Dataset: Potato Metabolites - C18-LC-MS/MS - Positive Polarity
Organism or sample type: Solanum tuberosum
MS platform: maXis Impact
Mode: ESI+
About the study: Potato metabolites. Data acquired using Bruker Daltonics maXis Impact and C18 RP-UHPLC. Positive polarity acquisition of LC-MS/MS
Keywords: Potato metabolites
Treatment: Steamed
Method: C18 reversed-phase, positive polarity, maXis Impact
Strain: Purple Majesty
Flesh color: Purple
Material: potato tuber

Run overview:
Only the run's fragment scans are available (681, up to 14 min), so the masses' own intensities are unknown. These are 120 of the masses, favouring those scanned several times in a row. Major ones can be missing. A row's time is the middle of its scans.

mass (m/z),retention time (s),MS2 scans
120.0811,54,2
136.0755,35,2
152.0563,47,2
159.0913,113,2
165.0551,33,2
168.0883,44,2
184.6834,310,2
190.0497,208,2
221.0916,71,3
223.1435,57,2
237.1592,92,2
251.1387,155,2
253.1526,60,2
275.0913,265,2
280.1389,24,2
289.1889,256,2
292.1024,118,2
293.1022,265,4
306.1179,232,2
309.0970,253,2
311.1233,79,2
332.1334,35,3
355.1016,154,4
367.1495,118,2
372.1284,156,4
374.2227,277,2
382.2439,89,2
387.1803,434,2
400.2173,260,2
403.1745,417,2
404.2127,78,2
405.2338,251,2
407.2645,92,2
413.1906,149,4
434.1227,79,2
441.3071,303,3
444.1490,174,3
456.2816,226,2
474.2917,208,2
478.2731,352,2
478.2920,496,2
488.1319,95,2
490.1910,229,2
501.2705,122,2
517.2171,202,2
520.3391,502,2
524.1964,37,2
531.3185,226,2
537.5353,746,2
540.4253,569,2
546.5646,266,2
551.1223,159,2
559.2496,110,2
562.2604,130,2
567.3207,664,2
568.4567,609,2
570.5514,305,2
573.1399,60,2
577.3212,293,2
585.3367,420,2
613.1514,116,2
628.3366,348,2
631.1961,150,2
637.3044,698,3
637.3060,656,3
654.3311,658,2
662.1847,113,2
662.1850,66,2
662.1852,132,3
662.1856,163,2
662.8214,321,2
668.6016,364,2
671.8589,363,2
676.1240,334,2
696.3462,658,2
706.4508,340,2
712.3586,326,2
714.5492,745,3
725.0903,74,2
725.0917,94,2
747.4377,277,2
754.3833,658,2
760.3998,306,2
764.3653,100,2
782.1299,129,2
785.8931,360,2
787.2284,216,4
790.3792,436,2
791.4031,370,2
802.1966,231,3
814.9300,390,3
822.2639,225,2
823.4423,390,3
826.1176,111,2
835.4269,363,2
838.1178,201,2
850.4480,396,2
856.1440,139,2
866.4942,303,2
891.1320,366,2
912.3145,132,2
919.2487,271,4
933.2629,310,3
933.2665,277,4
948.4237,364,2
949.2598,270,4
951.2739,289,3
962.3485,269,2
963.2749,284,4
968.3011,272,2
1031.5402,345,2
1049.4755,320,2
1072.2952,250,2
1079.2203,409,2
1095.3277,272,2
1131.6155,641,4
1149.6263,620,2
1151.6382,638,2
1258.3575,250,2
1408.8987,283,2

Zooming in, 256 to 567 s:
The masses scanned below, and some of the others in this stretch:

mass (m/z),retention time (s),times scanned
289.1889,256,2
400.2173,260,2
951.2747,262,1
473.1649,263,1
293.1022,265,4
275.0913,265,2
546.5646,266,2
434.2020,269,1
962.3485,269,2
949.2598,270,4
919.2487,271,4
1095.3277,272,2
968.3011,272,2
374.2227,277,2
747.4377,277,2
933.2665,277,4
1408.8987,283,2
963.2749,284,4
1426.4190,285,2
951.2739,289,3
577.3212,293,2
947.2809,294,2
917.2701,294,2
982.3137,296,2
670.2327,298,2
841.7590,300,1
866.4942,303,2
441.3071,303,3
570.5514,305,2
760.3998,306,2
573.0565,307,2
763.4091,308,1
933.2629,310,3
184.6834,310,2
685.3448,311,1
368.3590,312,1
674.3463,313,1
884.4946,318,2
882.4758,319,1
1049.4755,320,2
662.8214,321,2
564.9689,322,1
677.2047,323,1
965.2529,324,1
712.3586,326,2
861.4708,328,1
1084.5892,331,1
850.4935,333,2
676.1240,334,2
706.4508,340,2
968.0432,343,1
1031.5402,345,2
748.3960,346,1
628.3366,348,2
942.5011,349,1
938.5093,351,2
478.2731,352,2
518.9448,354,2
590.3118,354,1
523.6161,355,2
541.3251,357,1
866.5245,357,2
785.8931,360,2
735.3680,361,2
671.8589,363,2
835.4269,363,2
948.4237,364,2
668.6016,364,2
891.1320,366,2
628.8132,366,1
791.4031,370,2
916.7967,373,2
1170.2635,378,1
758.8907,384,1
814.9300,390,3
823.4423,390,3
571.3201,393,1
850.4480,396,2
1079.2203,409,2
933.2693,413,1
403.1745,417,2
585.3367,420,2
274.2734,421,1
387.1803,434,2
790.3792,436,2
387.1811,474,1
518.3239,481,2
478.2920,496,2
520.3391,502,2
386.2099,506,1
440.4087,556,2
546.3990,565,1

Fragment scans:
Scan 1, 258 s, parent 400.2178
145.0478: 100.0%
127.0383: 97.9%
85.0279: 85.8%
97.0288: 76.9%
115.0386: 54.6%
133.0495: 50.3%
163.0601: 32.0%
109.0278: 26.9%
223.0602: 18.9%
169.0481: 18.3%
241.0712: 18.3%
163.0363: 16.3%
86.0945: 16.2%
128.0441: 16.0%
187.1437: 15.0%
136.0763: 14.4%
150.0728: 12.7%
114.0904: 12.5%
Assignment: C16H34NO10+; most likely C16H30O10 as [M+NH4]+. No structure assigned. Estimated probability 0.94. Class: Fatty Acyls.
Peak assignments:
85.0279 C4H5O2+
97.0288 C5H5O2+
109.0278 C6H5O2+
115.0386 C5H7O3+
127.0383 C6H7O3+
133.0495 C5H9O4+
163.0601 C6H11O5+
169.0481 C8H9O4+
Structure candidates for C16H30O10 [M+NH4]+, most likely first:
CC(C)CCOC1OC(COC2OCC(O)C(O)C2O)C(O)C(O)C1O: 13%
CCCCCOC1OC(COC2OCC(O)C(O)C2O)C(O)C(O)C1O (in silico): 7%
other: 80%

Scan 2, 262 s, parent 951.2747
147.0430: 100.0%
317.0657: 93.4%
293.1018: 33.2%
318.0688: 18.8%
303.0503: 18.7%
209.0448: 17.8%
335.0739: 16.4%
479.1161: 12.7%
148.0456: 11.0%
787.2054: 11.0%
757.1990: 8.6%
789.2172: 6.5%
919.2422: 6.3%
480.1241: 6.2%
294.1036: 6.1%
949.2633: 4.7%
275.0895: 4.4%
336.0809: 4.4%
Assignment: Ion formula probably C43H49O24+. What was isolated is the M+2 isotope of that ion. Estimated probability 0.69.

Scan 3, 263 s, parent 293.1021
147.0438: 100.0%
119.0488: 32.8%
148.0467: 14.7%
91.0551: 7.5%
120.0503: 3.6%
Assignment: Ion formula C15H17O6+; adduct and structure open. Estimated probability 0.99. Class: Cinnamic acids and derivatives. Possibly formed in the source.
Peak assignments:
91.0551 C7H7+
119.0488 C8H7O+
147.0438 C9H7O2+

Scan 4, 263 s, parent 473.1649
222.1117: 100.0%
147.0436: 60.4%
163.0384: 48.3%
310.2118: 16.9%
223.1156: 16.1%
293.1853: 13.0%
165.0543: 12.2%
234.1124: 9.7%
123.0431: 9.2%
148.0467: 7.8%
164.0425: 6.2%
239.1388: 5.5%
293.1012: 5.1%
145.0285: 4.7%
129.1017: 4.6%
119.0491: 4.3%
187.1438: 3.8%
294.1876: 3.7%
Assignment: Ion formula probably C21H29O12+.

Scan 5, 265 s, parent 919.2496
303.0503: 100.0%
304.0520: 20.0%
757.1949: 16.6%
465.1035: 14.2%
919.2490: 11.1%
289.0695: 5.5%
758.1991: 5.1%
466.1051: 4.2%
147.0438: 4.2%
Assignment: Tentatively Delphinidin-3-coumaroyl rutinoside-5-glucoside, CC1OC(OCC2OC(Oc3cc4c(OC5OC(CO)C(O)C(O)C5O)cc(O)cc4[o+]c3-c3cc(O)c(O)c(O)c3)C(O)C(O)C2O)C(O)C(O)C1OC(=O)C=Cc1ccc(O)cc1 or a related isomer (C42H47O23, [M]+). Estimated probability 0.53. Class: Flavonoids.
Peak assignments:
147.0438 C9H7O2+
289.0695 C15H13O6+
303.0503 C15H11O7+
465.1035 C21H21O12+
757.1949 C36H37O18+
919.2490 C42H47O23+ precursor

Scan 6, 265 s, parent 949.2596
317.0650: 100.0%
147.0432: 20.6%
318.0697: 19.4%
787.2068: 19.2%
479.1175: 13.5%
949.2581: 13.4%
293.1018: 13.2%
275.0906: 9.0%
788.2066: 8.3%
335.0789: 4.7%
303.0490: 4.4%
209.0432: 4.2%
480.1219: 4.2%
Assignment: Tentatively COc1cc(-c2[o+]c3cc(O)cc(OC4OC(CO)C(O)C(O)C4O)c3cc2OC2OC(COC3OC(C)C(OC(=O)C=Cc4ccc(O)c(O)c4)C(O)C3O)C(O)C(O)C2O)cc(O)c1O or a related isomer (C43H49O24, [M]+). Estimated probability 0.53. Class: Flavonoids.
Peak assignments:
147.0432 C9H7O2+
209.0432 C10H9O5+
275.0906 C15H15O5+
293.1018 C15H17O6+
303.0490 C15H11O7+
317.0650 C16H13O7+
335.0789 C9H19O13+
479.1175 C22H23O12+
787.2068 C37H39O19+
949.2581 C43H49O24+ precursor
Structure candidates for C43H49O24 [M]+, most likely first:
COc1cc(-c2[o+]c3cc(O)cc(OC4OC(CO)C(O)C(O)C4O)c3cc2OC2OC(COC3OC(C)C(OC(=O)C=Cc4ccc(O)c(O)c4)C(O)C3O)C(O)C(O)C2O)cc(O)c1O: 38%
COc1cc(-c2[o+]c3cc(O)cc(OC4OC(CO)C(O)C(O)C4O)c3cc2OC2OC(COC3OC(C)C(O)C(O)C3O)C(O)C(OC(=O)C=Cc3ccc(O)c(O)c3)C2O)cc(O)c1O: 6%
other: 56%

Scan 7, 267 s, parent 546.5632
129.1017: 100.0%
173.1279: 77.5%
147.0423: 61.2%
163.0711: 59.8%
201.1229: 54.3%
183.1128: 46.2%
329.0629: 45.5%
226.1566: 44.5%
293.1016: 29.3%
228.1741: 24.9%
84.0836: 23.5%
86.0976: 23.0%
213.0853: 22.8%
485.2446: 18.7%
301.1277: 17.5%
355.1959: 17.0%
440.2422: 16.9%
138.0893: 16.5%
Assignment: Not annotated.

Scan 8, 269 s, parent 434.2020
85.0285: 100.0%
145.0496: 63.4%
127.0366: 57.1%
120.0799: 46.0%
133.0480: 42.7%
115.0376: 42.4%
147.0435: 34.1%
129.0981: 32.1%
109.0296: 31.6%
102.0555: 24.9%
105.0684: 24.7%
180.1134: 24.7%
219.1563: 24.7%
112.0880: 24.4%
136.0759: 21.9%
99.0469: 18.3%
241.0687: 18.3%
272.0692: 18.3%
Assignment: Ion formula probably C19H32NO10+.

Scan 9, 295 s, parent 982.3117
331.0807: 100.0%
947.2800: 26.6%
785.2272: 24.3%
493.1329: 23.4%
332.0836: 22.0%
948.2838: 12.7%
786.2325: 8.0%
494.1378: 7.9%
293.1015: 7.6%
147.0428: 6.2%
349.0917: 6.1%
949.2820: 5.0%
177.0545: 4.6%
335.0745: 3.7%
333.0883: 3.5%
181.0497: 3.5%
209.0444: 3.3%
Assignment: Ion formula probably C44H56NO24+. This ion alone may not settle the call. Estimated probability 0.50.
Peak assignments:
147.0428 C9H7O2+
177.0545 C10H9O3+
293.1015 C15H17O6+
331.0807 C17H15O7+
349.0917 C17H17O8+
493.1329 C23H25O12+
785.2272 C38H41O18+
947.2800 C44H51O23+ (loss of H2O + NH3)

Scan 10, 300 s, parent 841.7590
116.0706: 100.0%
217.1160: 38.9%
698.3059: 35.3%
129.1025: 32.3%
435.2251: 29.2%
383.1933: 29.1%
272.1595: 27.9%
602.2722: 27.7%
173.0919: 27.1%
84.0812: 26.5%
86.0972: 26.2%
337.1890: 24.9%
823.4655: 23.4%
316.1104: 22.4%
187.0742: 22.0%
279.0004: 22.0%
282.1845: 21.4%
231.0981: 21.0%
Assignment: Low-mass fragments fit 129.1025 C6H13N2O+, 116.0706 C5H10NO2+, 86.0972 C5H12N+, 84.0812 C5H10N+.

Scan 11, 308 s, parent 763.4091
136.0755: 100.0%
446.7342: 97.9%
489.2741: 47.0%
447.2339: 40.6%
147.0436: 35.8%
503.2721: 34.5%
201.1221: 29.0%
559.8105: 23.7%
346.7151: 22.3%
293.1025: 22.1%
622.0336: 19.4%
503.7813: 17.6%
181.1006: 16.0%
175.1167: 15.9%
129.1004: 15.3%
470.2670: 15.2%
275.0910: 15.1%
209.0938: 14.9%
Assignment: No confident match or formula.

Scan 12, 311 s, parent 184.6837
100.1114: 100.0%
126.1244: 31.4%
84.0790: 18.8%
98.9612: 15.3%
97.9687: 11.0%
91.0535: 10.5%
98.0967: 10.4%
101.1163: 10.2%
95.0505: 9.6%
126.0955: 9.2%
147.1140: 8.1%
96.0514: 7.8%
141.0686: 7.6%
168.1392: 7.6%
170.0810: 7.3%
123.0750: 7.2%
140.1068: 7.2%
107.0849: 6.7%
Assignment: No annotation.

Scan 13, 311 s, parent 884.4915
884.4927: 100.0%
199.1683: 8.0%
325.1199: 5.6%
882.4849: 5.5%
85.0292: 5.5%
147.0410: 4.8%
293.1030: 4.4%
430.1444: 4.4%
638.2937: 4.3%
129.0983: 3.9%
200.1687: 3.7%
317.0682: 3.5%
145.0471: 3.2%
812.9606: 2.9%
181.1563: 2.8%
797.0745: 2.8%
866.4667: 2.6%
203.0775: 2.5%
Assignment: Low-mass fragments fit 85.0292 C4H5O2+.

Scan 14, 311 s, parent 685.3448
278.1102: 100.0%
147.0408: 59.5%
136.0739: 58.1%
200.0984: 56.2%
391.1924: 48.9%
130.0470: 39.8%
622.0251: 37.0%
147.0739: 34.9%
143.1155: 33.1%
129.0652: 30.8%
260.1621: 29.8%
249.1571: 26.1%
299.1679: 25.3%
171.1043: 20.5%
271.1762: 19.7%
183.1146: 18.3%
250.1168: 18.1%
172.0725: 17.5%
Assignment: Low-mass fragments fit 129.0652 C5H9N2O2+.

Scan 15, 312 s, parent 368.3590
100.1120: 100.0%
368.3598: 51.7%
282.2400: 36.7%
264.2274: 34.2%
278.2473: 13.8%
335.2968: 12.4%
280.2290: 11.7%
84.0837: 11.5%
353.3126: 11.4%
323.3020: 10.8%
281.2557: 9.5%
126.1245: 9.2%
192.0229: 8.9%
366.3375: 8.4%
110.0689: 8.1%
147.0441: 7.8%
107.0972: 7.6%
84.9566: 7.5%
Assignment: Neutral losses: C2H7N to 323.3020. Low-mass fragments fit 100.1120 C6H14N+.

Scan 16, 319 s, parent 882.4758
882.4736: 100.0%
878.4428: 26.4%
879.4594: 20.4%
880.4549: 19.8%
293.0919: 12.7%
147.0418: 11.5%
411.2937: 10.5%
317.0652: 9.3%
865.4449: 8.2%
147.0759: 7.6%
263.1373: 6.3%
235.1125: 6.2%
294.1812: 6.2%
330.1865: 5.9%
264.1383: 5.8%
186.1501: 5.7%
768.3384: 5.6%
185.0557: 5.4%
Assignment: Neutral losses: NH3 to 865.4449. Low-mass fragments fit 147.0759 C5H11N2O3+.

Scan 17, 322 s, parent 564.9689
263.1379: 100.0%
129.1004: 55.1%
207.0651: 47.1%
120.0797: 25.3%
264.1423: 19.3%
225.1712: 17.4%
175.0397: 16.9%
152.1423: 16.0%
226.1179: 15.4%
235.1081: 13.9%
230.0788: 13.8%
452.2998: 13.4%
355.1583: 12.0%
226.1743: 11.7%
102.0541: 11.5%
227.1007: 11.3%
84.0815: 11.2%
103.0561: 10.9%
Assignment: Low-mass fragments fit 102.0541 C4H8NO2+, 84.0815 C5H10N+.

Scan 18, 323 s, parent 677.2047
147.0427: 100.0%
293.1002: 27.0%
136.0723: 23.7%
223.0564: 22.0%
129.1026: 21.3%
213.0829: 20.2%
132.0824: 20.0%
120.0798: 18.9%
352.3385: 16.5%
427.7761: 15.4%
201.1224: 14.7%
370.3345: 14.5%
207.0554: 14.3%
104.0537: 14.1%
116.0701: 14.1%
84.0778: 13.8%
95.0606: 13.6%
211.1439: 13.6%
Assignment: Low-mass fragments fit 129.1026 C6H13N2O+, 116.0701 C5H10NO2+, 95.0606 C5H7N2+.

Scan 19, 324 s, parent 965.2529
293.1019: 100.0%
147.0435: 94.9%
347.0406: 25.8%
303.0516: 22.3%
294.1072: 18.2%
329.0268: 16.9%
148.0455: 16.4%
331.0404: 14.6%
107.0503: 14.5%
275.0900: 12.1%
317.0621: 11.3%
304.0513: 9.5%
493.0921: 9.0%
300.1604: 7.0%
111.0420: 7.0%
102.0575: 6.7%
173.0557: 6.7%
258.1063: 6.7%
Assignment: Ion formula probably C43H49O25+. Estimated probability 0.52.
Peak assignments:
147.0435 C9H7O2+
275.0900 C15H15O5+
293.1019 C15H17O6+
303.0516 C15H11O7+
329.0268 C16H9O8+
347.0406 C16H11O9+
493.0921 C29H17O8+

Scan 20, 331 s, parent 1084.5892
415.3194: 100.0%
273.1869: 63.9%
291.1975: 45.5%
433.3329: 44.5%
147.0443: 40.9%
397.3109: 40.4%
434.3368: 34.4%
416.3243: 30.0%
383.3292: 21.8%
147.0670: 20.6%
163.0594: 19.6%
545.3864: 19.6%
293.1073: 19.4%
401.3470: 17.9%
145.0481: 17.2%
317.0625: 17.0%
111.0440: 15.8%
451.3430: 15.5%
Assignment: Ion formula probably C51H90NO23+. Estimated probability 0.74. Class: Steroids and steroid derivatives.
Peak assignments:
111.0440 C6H7O2+
145.0481 C6H9O4+
147.0443 C9H7O2+
163.0594 C6H11O5+
291.1975 C21H25N+•
383.3292 C27H43O+
397.3109 C27H41O2+
415.3194 C27H43O3+
434.3368 C27H46O4+•
451.3430 C27H47O5+

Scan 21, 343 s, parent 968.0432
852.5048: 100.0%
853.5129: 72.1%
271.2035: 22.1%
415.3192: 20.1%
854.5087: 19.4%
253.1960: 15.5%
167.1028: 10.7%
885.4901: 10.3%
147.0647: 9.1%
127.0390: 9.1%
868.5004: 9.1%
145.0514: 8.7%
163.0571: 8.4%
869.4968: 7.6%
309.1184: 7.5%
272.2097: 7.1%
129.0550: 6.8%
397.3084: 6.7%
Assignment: Low-mass fragments fit 129.0550 C6H9O3+.

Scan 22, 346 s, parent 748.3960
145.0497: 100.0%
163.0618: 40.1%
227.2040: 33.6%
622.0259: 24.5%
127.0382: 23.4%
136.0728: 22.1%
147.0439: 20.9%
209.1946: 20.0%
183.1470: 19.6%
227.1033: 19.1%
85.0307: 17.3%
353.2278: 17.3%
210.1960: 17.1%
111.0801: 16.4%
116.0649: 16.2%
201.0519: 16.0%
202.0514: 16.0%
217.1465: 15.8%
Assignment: Ion formula probably C32H62NO18+.

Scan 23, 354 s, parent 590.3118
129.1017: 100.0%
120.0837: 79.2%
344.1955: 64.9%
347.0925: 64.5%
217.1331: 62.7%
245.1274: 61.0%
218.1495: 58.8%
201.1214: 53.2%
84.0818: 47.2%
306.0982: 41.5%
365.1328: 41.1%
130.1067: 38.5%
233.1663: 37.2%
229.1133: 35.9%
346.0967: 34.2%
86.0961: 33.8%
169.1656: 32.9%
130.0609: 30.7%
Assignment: Low-mass fragments fit 86.0961 C5H12N+, 84.0818 C5H10N+.

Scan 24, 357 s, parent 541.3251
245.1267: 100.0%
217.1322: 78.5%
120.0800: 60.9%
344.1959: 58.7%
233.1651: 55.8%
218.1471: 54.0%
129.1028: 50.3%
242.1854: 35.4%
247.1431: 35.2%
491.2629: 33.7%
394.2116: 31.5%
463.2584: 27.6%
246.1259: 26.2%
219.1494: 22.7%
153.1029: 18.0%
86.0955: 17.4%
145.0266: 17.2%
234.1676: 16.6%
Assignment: Low-mass fragments fit 153.1029 C8H13N2O+, 129.1028 C6H13N2O+, 86.0955 C5H12N+.

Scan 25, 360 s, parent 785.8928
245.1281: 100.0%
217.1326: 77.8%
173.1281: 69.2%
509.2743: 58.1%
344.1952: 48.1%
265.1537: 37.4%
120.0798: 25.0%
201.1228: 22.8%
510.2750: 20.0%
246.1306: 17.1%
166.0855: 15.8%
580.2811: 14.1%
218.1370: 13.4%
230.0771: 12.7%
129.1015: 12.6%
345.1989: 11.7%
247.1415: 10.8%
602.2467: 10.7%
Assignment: No annotation.

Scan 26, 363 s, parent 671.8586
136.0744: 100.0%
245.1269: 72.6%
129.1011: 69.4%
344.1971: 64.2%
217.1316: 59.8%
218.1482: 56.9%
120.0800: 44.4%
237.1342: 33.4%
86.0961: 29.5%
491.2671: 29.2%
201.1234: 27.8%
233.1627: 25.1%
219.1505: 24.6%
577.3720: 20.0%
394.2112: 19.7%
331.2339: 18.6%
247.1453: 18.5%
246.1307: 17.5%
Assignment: Low-mass fragments fit 120.0800 C8H10N+, 86.0961 C5H12N+.

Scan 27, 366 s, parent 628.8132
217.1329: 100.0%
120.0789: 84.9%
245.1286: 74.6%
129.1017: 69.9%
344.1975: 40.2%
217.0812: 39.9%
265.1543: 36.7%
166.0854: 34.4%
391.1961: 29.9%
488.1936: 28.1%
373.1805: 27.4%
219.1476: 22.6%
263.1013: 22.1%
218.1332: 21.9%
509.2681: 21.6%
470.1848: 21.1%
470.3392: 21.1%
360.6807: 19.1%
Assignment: Not annotated.

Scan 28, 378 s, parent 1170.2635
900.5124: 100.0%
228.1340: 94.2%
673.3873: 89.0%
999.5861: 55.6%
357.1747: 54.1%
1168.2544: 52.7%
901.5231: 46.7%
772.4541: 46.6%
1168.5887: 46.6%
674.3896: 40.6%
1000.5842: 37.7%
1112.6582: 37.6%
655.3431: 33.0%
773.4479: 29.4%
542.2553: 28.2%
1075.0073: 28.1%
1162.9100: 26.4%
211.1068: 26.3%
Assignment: Not annotated.

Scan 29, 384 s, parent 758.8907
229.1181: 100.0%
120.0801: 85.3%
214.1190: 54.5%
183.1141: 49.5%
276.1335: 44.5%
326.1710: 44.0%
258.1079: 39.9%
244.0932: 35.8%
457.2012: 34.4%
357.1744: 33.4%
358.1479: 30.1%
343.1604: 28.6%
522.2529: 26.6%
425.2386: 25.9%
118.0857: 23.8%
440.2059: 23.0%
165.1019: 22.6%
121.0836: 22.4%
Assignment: Low-mass fragments fit 120.0801 C8H10N+, 118.0857 C5H12NO2+.

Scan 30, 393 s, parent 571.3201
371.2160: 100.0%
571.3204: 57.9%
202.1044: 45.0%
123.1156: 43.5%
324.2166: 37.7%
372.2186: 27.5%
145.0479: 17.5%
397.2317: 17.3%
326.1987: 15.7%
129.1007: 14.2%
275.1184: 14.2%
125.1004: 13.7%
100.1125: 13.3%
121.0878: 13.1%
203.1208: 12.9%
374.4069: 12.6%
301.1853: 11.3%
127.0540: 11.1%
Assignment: Low-mass fragments fit 127.0540 C10H7+, 100.1125 C6H14N+.

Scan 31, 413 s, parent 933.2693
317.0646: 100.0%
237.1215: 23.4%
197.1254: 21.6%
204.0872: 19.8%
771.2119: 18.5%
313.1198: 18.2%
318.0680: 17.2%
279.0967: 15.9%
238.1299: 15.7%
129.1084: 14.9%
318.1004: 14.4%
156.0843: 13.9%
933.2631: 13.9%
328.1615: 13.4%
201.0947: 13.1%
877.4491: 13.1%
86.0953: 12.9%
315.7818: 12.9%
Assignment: Neutral losses: C6H10O5 to 771.2119. Low-mass fragments fit 86.0953 C5H12N+.

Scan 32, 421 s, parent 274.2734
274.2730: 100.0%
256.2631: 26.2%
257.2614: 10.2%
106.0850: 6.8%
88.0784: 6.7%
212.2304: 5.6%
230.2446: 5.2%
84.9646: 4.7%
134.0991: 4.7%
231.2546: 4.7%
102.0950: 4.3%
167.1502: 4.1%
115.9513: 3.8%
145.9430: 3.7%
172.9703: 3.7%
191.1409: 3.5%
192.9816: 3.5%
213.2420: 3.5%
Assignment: Ion formula C16H36NO2+; adduct and structure open.

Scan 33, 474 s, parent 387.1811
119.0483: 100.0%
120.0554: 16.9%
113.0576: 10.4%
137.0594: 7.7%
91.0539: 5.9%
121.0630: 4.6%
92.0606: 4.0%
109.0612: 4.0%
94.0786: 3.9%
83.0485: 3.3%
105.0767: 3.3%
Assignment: Ion formula probably C22H27O6+. A better scan would help confirm this. Estimated probability 0.63.
Peak assignments:
91.0539 C7H7+
119.0483 C8H7O+
137.0594 C8H9O2+

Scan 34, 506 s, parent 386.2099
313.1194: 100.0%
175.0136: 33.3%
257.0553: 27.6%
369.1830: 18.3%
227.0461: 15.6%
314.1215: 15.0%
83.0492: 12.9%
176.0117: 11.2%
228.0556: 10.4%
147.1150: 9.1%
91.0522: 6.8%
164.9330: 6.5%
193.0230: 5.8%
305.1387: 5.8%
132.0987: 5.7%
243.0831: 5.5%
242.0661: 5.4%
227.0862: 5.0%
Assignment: Neutral losses: NH3 to 369.1830. Tentative formulas, best first: C21H28N3O4+, score 0.14.

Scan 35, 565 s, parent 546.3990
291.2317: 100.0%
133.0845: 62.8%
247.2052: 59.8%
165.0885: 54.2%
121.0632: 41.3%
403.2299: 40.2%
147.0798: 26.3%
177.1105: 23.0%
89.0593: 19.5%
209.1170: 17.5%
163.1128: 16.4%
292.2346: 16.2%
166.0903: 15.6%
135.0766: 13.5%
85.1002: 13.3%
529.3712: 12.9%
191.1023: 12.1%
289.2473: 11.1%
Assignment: Tentatively CCCCCCCCCc1ccc(OCCOCCOCCOCCOCCOCCOCCO)cc1 or a related isomer (C29H52O8, [M+NH4]+). Estimated probability 0.50.
Peak assignments:
85.1002 C6H13+
147.0798 C10H11O+
209.1170 C12H17O3+
247.2052 C17H27O+
291.2317 C19H31O2+
403.2299 C20H35O8+
529.3712 C29H53O8+ (loss of NH3)
Structure candidates for C29H52O8 [M+NH4]+, most likely first:
CCCCCCCCCc1ccc(OCCOCCOCCOCCOCCOCCOCCO)cc1: 21%
CCCCCCC(C)(C)c1ccc(OCCOCCOCCOCCOCCOCCOCCO)cc1: 17%
other: 62%

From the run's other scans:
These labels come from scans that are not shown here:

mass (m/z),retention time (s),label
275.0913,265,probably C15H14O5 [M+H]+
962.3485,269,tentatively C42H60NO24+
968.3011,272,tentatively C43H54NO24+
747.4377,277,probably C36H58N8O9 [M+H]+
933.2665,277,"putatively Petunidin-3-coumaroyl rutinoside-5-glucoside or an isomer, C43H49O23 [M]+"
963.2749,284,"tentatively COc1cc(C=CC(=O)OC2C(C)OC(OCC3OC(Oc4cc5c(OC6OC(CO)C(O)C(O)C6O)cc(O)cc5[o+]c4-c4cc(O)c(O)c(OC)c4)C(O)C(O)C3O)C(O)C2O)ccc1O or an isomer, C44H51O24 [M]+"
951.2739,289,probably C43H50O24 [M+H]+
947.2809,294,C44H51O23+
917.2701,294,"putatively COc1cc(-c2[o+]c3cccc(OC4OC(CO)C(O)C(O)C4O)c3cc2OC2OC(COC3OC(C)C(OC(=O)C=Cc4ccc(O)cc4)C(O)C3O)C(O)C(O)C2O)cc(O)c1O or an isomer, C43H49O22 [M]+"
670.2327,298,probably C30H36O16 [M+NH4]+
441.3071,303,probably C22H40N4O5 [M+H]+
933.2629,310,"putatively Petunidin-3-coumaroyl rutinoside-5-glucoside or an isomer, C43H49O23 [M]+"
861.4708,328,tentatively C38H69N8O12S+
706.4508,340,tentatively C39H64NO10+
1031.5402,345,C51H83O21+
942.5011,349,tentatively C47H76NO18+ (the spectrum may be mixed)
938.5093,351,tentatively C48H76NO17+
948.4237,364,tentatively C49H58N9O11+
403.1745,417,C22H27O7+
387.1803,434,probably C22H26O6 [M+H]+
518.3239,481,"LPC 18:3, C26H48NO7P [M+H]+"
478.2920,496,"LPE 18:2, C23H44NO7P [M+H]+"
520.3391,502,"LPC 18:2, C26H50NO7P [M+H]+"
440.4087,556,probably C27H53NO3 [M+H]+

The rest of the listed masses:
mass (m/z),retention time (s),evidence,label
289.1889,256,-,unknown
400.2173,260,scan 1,probably C16H30O10 [M+NH4]+
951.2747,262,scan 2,perhaps an isotope peak of C43H49O24+
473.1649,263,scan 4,tentatively C21H29O12+
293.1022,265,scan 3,C15H17O6+
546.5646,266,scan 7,unknown
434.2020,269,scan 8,tentatively C19H32NO10+
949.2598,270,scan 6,"tentatively COc1cc(-c2[o+]c3cc(O)cc(OC4OC(CO)C(O)C(O)C4O)c3cc2OC2OC(COC3OC(C)C(OC(=O)C=Cc4ccc(O)c(O)c4)C(O)C3O)C(O)C(O)C2O)cc(O)c1O or an isomer, C43H49O24 [M]+"
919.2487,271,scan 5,"tentatively Delphinidin-3-coumaroyl rutinoside-5-glucoside or an isomer, C42H47O23 [M]+"
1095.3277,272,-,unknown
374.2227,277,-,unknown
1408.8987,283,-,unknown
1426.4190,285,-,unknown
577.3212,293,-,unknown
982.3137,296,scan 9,tentatively C44H56NO24+
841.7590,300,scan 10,unknown
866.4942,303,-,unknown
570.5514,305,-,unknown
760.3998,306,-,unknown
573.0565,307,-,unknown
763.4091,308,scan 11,unknown
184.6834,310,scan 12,unknown
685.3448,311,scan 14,unknown
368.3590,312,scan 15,unknown
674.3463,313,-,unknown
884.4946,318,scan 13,unknown
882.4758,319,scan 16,unknown
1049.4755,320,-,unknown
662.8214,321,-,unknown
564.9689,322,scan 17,unknown
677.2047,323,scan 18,unknown
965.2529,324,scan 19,tentatively C43H49O25+
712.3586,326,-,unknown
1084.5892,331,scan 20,tentatively C51H90NO23+
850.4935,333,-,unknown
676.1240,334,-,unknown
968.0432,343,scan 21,unknown
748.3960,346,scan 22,tentatively C32H62NO18+
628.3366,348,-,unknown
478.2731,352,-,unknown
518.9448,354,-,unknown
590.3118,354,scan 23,unknown
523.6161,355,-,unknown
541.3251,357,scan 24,unknown
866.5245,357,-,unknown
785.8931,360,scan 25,unknown
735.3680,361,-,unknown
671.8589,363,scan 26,unknown
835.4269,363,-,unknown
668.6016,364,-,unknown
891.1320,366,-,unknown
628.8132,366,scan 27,unknown
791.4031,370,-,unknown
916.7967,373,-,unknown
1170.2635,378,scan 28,unknown
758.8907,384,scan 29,unknown
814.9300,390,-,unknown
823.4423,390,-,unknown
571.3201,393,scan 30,unknown
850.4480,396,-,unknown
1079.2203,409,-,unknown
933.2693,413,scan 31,unknown
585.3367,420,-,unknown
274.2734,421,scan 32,probably C16H36NO2+
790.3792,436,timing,probably [2M+NH4]+ of the molecule that gives 387.1803 (C22H26O6)
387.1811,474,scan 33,tentatively C22H27O6+
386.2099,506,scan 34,unknown
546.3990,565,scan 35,"tentatively CCCCCCCCCc1ccc(OCCOCCOCCOCCOCCOCCOCCO)cc1 or an isomer, C29H52O8 [M+NH4]+, usually a lab contaminant"

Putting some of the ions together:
- At 434 s, 2 masses probably come from one molecule, C22H26O6: 387.1803 [M+H]+ and 790.3792 [2M+NH4]+.